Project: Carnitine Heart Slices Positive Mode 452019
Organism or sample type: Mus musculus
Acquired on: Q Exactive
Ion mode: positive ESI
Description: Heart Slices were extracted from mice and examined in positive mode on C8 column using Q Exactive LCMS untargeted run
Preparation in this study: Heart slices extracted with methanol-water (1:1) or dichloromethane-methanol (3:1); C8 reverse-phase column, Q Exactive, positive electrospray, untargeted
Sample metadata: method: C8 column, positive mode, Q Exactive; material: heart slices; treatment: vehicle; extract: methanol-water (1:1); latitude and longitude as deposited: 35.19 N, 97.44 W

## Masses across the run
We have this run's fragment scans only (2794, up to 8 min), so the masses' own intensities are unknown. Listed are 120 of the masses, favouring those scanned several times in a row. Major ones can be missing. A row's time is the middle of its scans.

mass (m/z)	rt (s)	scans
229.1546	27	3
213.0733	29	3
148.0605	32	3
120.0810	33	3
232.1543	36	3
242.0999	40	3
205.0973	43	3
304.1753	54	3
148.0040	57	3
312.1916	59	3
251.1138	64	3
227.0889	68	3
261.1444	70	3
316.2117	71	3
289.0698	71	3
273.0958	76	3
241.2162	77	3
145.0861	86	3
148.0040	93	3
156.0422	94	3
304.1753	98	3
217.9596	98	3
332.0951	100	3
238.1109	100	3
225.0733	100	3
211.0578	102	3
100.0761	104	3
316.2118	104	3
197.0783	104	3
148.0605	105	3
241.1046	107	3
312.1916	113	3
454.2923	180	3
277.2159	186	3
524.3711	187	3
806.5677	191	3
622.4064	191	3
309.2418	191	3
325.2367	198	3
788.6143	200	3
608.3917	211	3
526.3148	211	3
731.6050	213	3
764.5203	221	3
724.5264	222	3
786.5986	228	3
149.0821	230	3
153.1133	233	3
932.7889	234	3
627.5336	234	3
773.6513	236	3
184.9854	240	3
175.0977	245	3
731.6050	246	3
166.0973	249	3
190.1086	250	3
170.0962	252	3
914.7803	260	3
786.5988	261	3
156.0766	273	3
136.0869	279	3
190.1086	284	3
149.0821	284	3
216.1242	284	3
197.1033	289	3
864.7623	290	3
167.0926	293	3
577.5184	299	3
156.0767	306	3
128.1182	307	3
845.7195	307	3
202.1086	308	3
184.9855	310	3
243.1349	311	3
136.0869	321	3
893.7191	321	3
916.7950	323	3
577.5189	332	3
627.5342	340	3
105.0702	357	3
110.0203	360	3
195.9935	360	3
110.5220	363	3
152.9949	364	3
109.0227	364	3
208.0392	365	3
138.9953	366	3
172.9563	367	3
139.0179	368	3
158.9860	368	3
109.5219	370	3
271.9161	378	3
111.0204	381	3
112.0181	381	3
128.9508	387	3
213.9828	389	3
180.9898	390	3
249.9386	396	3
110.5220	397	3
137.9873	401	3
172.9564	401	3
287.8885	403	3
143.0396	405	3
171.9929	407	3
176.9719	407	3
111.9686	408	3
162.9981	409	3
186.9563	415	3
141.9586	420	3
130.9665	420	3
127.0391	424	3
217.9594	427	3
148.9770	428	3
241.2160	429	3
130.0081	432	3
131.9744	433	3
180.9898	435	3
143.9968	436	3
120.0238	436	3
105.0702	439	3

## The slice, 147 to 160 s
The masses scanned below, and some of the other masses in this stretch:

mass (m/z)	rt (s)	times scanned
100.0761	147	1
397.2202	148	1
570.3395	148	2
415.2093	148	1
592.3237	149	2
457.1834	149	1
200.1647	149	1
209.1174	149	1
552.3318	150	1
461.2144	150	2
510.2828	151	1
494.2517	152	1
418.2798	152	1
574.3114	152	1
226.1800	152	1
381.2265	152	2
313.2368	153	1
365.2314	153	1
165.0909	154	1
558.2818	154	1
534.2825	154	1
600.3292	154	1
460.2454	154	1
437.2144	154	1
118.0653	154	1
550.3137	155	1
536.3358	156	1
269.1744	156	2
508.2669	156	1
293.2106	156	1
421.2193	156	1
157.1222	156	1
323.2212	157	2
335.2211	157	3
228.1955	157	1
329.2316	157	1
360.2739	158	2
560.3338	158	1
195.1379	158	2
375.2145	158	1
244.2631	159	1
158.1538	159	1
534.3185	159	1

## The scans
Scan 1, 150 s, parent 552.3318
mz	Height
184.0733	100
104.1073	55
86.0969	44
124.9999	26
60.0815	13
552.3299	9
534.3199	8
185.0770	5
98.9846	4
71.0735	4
A weak lead: LPC 18:2;O2, C26H50NO9P, [M+H]+.
Assigned peaks:
  60.0815 = C3H10N+
  86.0969 = C5H12N+
  98.9846 = H4O4P+
  104.1073 = C5H14NO+
  124.9999 = C2H6O4P+
  184.0733 = C5H15NO4P+
  534.3199 = C26H49NO8P+
  552.3299 = C26H51NO9P+ (precursor)

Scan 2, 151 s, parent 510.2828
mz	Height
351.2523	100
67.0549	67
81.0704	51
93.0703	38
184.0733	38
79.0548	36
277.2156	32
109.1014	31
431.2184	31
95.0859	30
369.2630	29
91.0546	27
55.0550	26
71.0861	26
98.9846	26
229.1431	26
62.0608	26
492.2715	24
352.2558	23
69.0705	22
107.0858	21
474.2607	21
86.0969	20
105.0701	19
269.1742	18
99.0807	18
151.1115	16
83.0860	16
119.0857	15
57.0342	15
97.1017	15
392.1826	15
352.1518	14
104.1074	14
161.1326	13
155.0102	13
Small ions: 161.1326 C12H17+, 119.0857 C9H11+, 109.1014 C8H13+, 107.0858 C8H11+, 105.0701 C8H9+, 104.1074 C5H14NO+, 99.0807 C6H11O+, 97.1017 C7H13+, 95.0859 C7H11+, 93.0703 C7H9+, 91.0546 C7H7+, 86.0969 C5H12N+, 83.0860 C6H11+, 81.0704 C6H9+, 79.0548 C6H7+, 71.0861 C5H11+, 69.0705 C5H9+, 67.0549 C5H7+, 62.0608 C2H8NO+, 57.0342 C3H5O+, 55.0550 C4H7+. Often a marker: 91.0546 (benzyl or tropylium); isomers are possible.

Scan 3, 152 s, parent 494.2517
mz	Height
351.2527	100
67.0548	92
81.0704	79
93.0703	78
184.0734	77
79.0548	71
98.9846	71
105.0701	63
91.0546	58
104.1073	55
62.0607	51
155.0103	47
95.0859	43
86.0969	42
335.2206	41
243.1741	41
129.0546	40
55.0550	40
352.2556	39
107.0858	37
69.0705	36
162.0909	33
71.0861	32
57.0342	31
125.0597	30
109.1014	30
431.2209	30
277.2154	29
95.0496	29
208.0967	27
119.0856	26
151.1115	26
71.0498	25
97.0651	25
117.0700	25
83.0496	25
Small ions: 119.0856 C9H11+, 117.0700 C9H9+, 109.1014 C8H13+, 107.0858 C8H11+, 105.0701 C8H9+, 104.1073 C5H14NO+, 97.0651 C6H9O+, 95.0859 C7H11+, 95.0496 C6H7O+, 93.0703 C7H9+, 91.0546 C7H7+, 86.0969 C5H12N+, 83.0496 C5H7O+, 81.0704 C6H9+, 79.0548 C6H7+, 71.0861 C5H11+, 71.0498 C4H7O+, 69.0705 C5H9+, 67.0548 C5H7+, 62.0607 C2H8NO+, 57.0342 C3H5O+, 55.0550 C4H7+. Often a marker: 104.1073 (choline), 91.0546 (benzyl or tropylium); isomers are possible.

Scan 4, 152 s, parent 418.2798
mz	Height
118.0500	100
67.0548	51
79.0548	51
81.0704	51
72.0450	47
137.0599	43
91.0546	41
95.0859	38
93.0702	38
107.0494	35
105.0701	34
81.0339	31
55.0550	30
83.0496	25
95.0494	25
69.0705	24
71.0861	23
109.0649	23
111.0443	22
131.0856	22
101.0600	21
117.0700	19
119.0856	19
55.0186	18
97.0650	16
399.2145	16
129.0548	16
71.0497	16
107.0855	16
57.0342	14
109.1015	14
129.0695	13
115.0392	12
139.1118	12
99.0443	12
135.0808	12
Ion formula C21H40NO7+; adduct and structure open.
Assigned peaks:
  55.0186 = C3H3O+
  55.0550 = C4H7+
  57.0342 = C3H5O+
  67.0548 = C5H7+
  69.0705 = C5H9+
  71.0497 = C4H7O+
  71.0861 = C5H11+
  79.0548 = C6H7+
  81.0339 = C5H5O+
  81.0704 = C6H9+
  83.0496 = C5H7O+
  91.0546 = C7H7+
  93.0702 = C7H9+
  95.0494 = C6H7O+
  95.0859 = C7H11+
  97.0650 = C6H9O+
  99.0443 = C5H7O2+
  101.0600 = C5H9O2+
  105.0701 = C8H9+
  107.0494 = C7H7O+
  107.0855 = C8H11+
  109.0649 = C7H9O+
  109.1015 = C8H13+
  111.0443 = C6H7O2+
  115.0392 = C5H7O3+
  117.0700 = C9H9+
  119.0856 = C9H11+
  129.0548 = C6H9O3+
  129.0695 = C10H9+
  131.0856 = C10H11+
  135.0808 = C9H11O+
  137.0599 = C8H9O2+
  139.1118 = C9H15O+

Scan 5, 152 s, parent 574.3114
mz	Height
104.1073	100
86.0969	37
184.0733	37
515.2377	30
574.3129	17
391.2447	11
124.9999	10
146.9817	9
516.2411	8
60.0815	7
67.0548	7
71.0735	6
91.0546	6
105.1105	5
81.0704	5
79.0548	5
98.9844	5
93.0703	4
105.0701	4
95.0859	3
C28H49NO9P+; most likely C28H48NO9P as [M+H]+. No structure assigned. A better scan would help confirm this.
Assigned peaks:
  60.0815 = C3H10N+
  67.0548 = C5H7+
  79.0548 = C6H7+
  81.0704 = C6H9+
  86.0969 = C5H12N+
  91.0546 = C7H7+
  93.0703 = C7H9+
  98.9844 = H4O4P+
  104.1073 = C5H14NO+
  124.9999 = C2H6O4P+
  184.0733 = C5H15NO4P+
  574.3129 = C28H49NO9P+ (precursor)

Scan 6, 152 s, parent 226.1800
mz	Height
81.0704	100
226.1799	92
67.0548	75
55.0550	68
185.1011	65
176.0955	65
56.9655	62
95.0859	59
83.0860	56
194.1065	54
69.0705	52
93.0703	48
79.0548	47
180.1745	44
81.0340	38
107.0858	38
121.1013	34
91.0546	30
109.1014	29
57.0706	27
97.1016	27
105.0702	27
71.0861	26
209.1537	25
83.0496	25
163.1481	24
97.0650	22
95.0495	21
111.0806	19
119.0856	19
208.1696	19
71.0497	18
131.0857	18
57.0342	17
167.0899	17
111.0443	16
Ion formula C13H24NO2+; adduct and structure open.
Assigned peaks:
  55.0550 = C4H7+
  57.0342 = C3H5O+
  57.0706 = C4H9+
  67.0548 = C5H7+
  69.0705 = C5H9+
  71.0497 = C4H7O+
  71.0861 = C5H11+
  79.0548 = C6H7+
  81.0340 = C5H5O+
  81.0704 = C6H9+
  83.0496 = C5H7O+
  83.0860 = C6H11+
  91.0546 = C7H7+
  93.0703 = C7H9+
  95.0495 = C6H7O+
  95.0859 = C7H11+
  97.0650 = C6H9O+
  97.1016 = C7H13+
  105.0702 = C8H9+
  107.0858 = C8H11+
  109.1014 = C8H13+
  111.0443 = C6H7O2+
  111.0806 = C7H11O+
  119.0856 = C9H11+
  121.1013 = C9H13+
  131.0857 = C10H11+
  163.1481 = C12H19+
  180.1745 = C12H22N+
  208.1696 = C13H22NO+
  209.1537 = C13H21O2+
  226.1799 = C13H24NO2+ (precursor)

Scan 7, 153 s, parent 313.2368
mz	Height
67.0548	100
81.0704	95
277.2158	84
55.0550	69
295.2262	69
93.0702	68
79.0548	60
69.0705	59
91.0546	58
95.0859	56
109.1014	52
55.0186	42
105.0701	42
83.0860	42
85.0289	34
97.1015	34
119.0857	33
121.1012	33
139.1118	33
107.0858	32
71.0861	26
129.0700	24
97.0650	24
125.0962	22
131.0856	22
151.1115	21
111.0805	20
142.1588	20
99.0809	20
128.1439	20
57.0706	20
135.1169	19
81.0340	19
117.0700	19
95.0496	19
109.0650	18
Ion formula C18H33O4+; adduct and structure open.
Assigned peaks:
  55.0186 = C3H3O+
  55.0550 = C4H7+
  57.0706 = C4H9+
  67.0548 = C5H7+
  69.0705 = C5H9+
  71.0861 = C5H11+
  79.0548 = C6H7+
  81.0340 = C5H5O+
  81.0704 = C6H9+
  83.0860 = C6H11+
  85.0289 = C4H5O2+
  91.0546 = C7H7+
  93.0702 = C7H9+
  95.0496 = C6H7O+
  95.0859 = C7H11+
  97.0650 = C6H9O+
  97.1015 = C7H13+
  99.0809 = C6H11O+
  105.0701 = C8H9+
  107.0858 = C8H11+
  109.0650 = C7H9O+
  109.1014 = C8H13+
  111.0805 = C7H11O+
  117.0700 = C9H9+
  119.0857 = C9H11+
  121.1012 = C9H13+
  125.0962 = C8H13O+
  129.0700 = C10H9+
  131.0856 = C10H11+
  135.1169 = C10H15+
  139.1118 = C9H15O+
  151.1115 = C10H15O+
  277.2158 = C18H29O2+

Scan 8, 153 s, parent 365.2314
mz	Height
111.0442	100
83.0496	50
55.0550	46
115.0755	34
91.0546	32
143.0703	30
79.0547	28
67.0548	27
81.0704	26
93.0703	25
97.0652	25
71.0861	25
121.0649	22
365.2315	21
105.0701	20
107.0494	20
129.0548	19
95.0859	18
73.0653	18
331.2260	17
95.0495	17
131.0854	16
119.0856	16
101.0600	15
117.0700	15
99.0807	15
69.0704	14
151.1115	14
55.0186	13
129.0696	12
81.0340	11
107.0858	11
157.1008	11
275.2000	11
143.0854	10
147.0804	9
Ion formula C21H33O5+; adduct and structure open.
Assigned peaks:
  55.0186 = C3H3O+
  55.0550 = C4H7+
  67.0548 = C5H7+
  69.0704 = C5H9+
  71.0861 = C5H11+
  73.0653 = C4H9O+
  79.0547 = C6H7+
  81.0340 = C5H5O+
  81.0704 = C6H9+
  83.0496 = C5H7O+
  91.0546 = C7H7+
  93.0703 = C7H9+
  95.0495 = C6H7O+
  95.0859 = C7H11+
  97.0652 = C6H9O+
  99.0807 = C6H11O+
  101.0600 = C5H9O2+
  105.0701 = C8H9+
  107.0494 = C7H7O+
  107.0858 = C8H11+
  111.0442 = C6H7O2+
  115.0755 = C6H11O2+
  117.0700 = C9H9+
  119.0856 = C9H11+
  121.0649 = C8H9O+
  129.0548 = C6H9O3+
  129.0696 = C10H9+
  131.0854 = C10H11+
  143.0703 = C7H11O3+
  143.0854 = C11H11+
  147.0804 = C10H11O+
  151.1115 = C10H15O+
  157.1008 = C12H13+
  365.2315 = C21H33O5+ (precursor)

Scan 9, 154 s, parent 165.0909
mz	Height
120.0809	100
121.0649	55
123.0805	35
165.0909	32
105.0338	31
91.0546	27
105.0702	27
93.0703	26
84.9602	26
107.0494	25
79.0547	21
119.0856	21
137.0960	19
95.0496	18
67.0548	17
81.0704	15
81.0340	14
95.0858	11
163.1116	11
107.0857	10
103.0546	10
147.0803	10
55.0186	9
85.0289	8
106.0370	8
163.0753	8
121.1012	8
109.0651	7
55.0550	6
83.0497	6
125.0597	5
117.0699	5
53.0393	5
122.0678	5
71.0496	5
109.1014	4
Precursor loses CO to 137.0960, C2H2O to 123.0805, CH2O2 to 119.0856, C2H4O2 to 105.0702. Small ions: 121.1012 C9H13+, 120.0809 C8H10N+, 119.0856 C9H11+, 117.0699 C9H9+, 109.0651 C7H9O+, 107.0857 C8H11+, 107.0494 C7H7O+, 105.0702 C8H9+, 103.0546 C8H7+, 95.0858 C7H11+, 95.0496 C6H7O+, 93.0703 C7H9+, 91.0546 C7H7+, 85.0289 C4H5O2+, 83.0497 C5H7O+, 81.0704 C6H9+, 81.0340 C5H5O+, 79.0547 C6H7+, 67.0548 C5H7+, 55.0550 C4H7+, 55.0186 C3H3O+. Often a marker: 120.0809 (phenylalanine immonium), 91.0546 (benzyl or tropylium); isomers are possible.

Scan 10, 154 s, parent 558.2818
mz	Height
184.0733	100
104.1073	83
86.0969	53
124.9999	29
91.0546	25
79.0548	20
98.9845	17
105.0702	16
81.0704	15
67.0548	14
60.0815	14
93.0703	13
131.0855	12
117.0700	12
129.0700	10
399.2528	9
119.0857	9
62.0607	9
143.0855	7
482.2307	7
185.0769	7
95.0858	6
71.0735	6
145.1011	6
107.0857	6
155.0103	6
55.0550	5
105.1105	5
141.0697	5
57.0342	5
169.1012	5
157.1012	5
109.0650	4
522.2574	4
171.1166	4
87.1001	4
Small ions: 145.1011 C11H13+, 143.0855 C11H11+, 131.0855 C10H11+, 129.0700 C10H9+, 119.0857 C9H11+, 117.0700 C9H9+, 107.0857 C8H11+, 105.0702 C8H9+, 104.1073 C5H14NO+, 95.0858 C7H11+, 93.0703 C7H9+, 91.0546 C7H7+, 86.0969 C5H12N+, 81.0704 C6H9+, 79.0548 C6H7+, 67.0548 C5H7+, 62.0607 C2H8NO+, 60.0815 C3H10N+, 55.0550 C4H7+. Often a marker: 104.1073 (choline), 91.0546 (benzyl or tropylium); isomers are possible.

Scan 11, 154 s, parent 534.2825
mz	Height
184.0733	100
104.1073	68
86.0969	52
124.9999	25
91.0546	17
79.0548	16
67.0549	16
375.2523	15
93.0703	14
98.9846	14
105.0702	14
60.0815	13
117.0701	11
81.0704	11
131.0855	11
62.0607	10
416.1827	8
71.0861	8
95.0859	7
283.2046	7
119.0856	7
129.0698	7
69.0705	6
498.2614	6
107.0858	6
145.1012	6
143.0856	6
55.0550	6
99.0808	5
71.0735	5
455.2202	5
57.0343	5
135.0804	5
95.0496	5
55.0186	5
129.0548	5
Tentative composition C25H45NO9P+. This ion alone may not settle the call.
Assigned peaks:
  55.0186 = C3H3O+
  55.0550 = C4H7+
  57.0343 = C3H5O+
  60.0815 = C3H10N+
  62.0607 = C2H8NO+
  67.0549 = C5H7+
  69.0705 = C5H9+
  71.0861 = C5H11+
  79.0548 = C6H7+
  81.0704 = C6H9+
  86.0969 = C5H12N+
  91.0546 = C7H7+
  93.0703 = C7H9+
  95.0496 = C6H7O+
  95.0859 = C7H11+
  98.9846 = H4O4P+
  99.0808 = C6H11O+
  104.1073 = C5H14NO+
  105.0702 = C8H9+
  107.0858 = C8H11+
  117.0701 = C9H9+
  119.0856 = C9H11+
  124.9999 = C2H6O4P+
  129.0548 = C6H9O3+
  129.0698 = C10H9+
  131.0855 = C10H11+
  135.0804 = C9H11O+
  143.0856 = C11H11+
  145.1012 = C11H13+
  184.0733 = C5H15NO4P+
  283.2046 = C13H32O4P+
  416.1827 = C19H31NO7P+
  455.2202 = C23H36O7P+
  498.2614 = C25H41NO7P+

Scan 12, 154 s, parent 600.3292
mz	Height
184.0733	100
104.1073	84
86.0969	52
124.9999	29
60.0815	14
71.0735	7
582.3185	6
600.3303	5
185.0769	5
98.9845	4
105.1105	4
C30H51NO9P+; most likely C30H50NO9P as [M+H]+. No structure assigned. Likely class: Glycerophospholipids.
Assigned peaks:
  60.0815 = C3H10N+
  86.0969 = C5H12N+
  104.1073 = C5H14NO+
  124.9999 = C2H6O4P+
  184.0733 = C5H15NO4P+
  582.3185 = C30H49NO8P+
  600.3303 = C30H51NO9P+ (precursor)

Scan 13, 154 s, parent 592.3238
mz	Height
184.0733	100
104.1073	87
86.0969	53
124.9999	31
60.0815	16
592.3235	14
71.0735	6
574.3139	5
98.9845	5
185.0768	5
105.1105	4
[M+H]+ of C28H50NO10P; a weak lead is 2-(prostaglandin H2)-glycero-3-phosphocholine, CCCCCC(O)C=CC1C2CC(OO2)C1CC=CCCCC(=O)OC(CO)COP(=O)([O-])OCC[N+](C)(C)C or something close to it.
Possible structures for C28H50NO10P [M+H]+ (probability):
  2-(prostaglandin H2)-glycero-3-phosphocholine, CCCCCC(O)C=CC1C2CC(OO2)C1CC=CCCCC(=O)OC(CO)COP(=O)([O-])OCC[N+](C)(C)C, p=0.17
  2-(prostaglandin E2)-glycero-3-phosphocholine, CCCCCC(O)C=CC1C(O)CC(=O)C1CC=CCCCC(=O)OC(CO)COP(=O)([O-])OCC[N+](C)(C)C, p=0.12
  other, p=0.71
Assigned peaks:
  60.0815 = C3H10N+
  86.0969 = C5H12N+
  98.9845 = H4O4P+
  104.1073 = C5H14NO+
  124.9999 = C2H6O4P+
  184.0733 = C5H15NO4P+
  574.3139 = C28H49NO9P+
  592.3235 = C28H51NO10P+ (precursor)

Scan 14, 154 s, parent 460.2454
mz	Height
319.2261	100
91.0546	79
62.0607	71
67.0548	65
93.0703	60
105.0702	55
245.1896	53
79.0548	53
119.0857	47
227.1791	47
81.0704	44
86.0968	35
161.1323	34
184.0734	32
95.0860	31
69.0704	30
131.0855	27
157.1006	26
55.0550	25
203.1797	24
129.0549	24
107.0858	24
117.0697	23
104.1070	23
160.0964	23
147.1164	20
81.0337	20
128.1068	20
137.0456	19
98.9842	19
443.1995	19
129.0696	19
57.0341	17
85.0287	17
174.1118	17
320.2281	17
Tentative composition C22H39NO7P+. Likely class: Glycerophospholipids.
Assigned peaks:
  55.0550 = C4H7+
  57.0341 = C3H5O+
  62.0607 = C2H8NO+
  67.0548 = C5H7+
  69.0704 = C5H9+
  79.0548 = C6H7+
  81.0337 = C5H5O+
  81.0704 = C6H9+
  85.0287 = C4H5O2+
  86.0968 = C5H12N+
  91.0546 = C7H7+
  93.0703 = C7H9+
  95.0860 = C7H11+
  98.9842 = H4O4P+
  104.1070 = C5H14NO+
  105.0702 = C8H9+
  107.0858 = C8H11+
  117.0697 = C9H9+
  119.0857 = C9H11+
  128.1068 = C7H14NO+
  129.0549 = C6H9O3+
  129.0696 = C10H9+
  131.0855 = C10H11+
  147.1164 = C11H15+
  160.0964 = C7H14NO3+
  161.1323 = C12H17+
  184.0734 = C5H15NO4P+
  203.1797 = C15H23+
  227.1791 = C17H23+
  245.1896 = C17H25O+

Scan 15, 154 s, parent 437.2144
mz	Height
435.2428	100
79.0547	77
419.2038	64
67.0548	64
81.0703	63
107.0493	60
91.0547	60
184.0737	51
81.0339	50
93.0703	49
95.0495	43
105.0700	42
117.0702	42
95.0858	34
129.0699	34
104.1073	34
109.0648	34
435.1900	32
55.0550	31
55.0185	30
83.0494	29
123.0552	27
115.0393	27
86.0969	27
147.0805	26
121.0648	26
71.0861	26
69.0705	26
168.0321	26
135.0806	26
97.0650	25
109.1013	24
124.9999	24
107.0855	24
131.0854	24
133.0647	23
Small ions: 131.0854 C10H11+, 129.0699 C10H9+, 117.0702 C9H9+, 115.0393 C5H7O3+, 109.1013 C8H13+, 107.0855 C8H11+, 107.0493 C7H7O+, 105.0700 C8H9+, 104.1073 C5H14NO+, 97.0650 C6H9O+, 95.0858 C7H11+, 95.0495 C6H7O+, 93.0703 C7H9+, 91.0547 C7H7+, 86.0969 C5H12N+, 83.0494 C5H7O+, 81.0703 C6H9+, 81.0339 C5H5O+, 79.0547 C6H7+, 71.0861 C5H11+, 69.0705 C5H9+, 67.0548 C5H7+, 55.0550 C4H7+, 55.0185 C3H3O+. Often a marker: 104.1073 (choline), 91.0547 (benzyl or tropylium); isomers are possible.

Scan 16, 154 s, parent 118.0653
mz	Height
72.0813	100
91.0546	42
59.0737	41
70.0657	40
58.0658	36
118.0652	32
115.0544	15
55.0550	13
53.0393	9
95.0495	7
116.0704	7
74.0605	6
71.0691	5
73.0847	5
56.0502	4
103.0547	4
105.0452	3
Ion formula C8H8N+; adduct and structure open.

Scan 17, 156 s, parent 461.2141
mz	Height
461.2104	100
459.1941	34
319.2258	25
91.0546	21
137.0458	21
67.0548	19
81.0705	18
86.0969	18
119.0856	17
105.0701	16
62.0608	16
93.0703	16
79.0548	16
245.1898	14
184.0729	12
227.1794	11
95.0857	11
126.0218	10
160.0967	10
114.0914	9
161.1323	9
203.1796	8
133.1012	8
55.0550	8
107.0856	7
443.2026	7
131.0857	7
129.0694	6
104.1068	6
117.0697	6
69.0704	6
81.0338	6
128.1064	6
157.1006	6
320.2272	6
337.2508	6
Small ions: 161.1323 C12H17+, 133.1012 C10H13+, 131.0857 C10H11+, 119.0856 C9H11+, 117.0697 C9H9+, 107.0856 C8H11+, 105.0701 C8H9+, 104.1068 C5H14NO+, 95.0857 C7H11+, 93.0703 C7H9+, 91.0546 C7H7+, 86.0969 C5H12N+, 81.0705 C6H9+, 81.0338 C5H5O+, 79.0548 C6H7+, 69.0704 C5H9+, 67.0548 C5H7+, 62.0608 C2H8NO+, 55.0550 C4H7+. Often a marker: 104.1068 (choline), 91.0546 (benzyl or tropylium); isomers are possible.

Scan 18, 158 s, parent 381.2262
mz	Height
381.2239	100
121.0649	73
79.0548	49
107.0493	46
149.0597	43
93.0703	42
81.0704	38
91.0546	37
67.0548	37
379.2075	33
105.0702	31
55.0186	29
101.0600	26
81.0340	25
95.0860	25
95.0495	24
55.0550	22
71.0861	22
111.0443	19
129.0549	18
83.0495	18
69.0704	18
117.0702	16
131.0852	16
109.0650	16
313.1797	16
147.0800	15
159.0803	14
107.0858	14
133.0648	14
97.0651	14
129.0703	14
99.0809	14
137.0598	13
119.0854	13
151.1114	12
Formula candidates: C21H33O6+, score 0.90. Assuming C21H33O6+: assigned ions: 313.1797 C20H25O3+, 159.0803 C11H11O+, 151.1114 C10H15O+, 149.0597 C9H9O2+, 147.0800 C10H11O+, 137.0598 C8H9O2+, 133.0648 C9H9O+, 131.0852 C10H11+, 129.0703 C10H9+, 129.0549 C6H9O3+, 121.0649 C8H9O+, 119.0854 C9H11+, 117.0702 C9H9+, 111.0443 C6H7O2+, 109.0650 C7H9O+, 107.0858 C8H11+, 107.0493 C7H7O+, 105.0702 C8H9+, 101.0600 C5H9O2+, 99.0809 C6H11O+, 97.0651 C6H9O+, 95.0860 C7H11+, 95.0495 C6H7O+, 93.0703 C7H9+, 91.0546 C7H7+, 83.0495 C5H7O+, 81.0704 C6H9+, 81.0340 C5H5O+, 79.0548 C6H7+, 71.0861 C5H11+, 69.0704 C5H9+, 67.0548 C5H7+, 55.0550 C4H7+, 55.0186 C3H3O+.

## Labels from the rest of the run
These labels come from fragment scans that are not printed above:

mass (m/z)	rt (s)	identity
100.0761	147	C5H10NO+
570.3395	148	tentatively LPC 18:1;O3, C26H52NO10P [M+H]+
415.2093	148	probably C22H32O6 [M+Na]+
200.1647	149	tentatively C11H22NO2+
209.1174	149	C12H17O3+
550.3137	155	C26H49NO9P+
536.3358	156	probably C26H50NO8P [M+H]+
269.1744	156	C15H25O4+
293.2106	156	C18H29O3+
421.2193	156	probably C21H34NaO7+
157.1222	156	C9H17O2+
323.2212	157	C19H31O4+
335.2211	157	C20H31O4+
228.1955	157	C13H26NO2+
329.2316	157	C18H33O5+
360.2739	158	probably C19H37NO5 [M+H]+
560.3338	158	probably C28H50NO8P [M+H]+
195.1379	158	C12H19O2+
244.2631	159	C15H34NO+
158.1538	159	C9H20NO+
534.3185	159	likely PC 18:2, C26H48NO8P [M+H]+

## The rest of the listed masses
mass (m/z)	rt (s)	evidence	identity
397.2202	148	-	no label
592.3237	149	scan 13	tentatively 2-(prostaglandin H2)-glycero-3-phosphocholine or an isomer, C28H50NO10P [M+H]+
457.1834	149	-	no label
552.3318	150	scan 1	tentatively LPC 18:2;O2, C26H50NO9P [M+H]+
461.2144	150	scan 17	no label
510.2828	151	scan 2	no label
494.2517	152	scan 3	no label
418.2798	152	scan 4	C21H40NO7+
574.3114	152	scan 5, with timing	probably [M+H-H2O]+ of the molecule that gives 592.3237 (C28H50NO10P)
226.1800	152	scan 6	C13H24NO2+
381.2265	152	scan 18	no label
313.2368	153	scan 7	C18H33O4+
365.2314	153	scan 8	C21H33O5+
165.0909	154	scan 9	no label
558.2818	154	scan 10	no label
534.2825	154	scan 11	tentatively C25H45NO9P+
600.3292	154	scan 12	probably C30H50NO9P [M+H]+
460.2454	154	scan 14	tentatively C22H39NO7P+
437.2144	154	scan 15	no label
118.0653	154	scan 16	probably C8H8N+
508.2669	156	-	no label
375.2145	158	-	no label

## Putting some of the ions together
- At 149 s, 2 masses probably come from one molecule, tentatively 2-(prostaglandin H2)-glycero-3-phosphocholine or an isomer (C28H50NO10P): 592.3237 [M+H]+ and 574.3114 [M+H-H2O]+.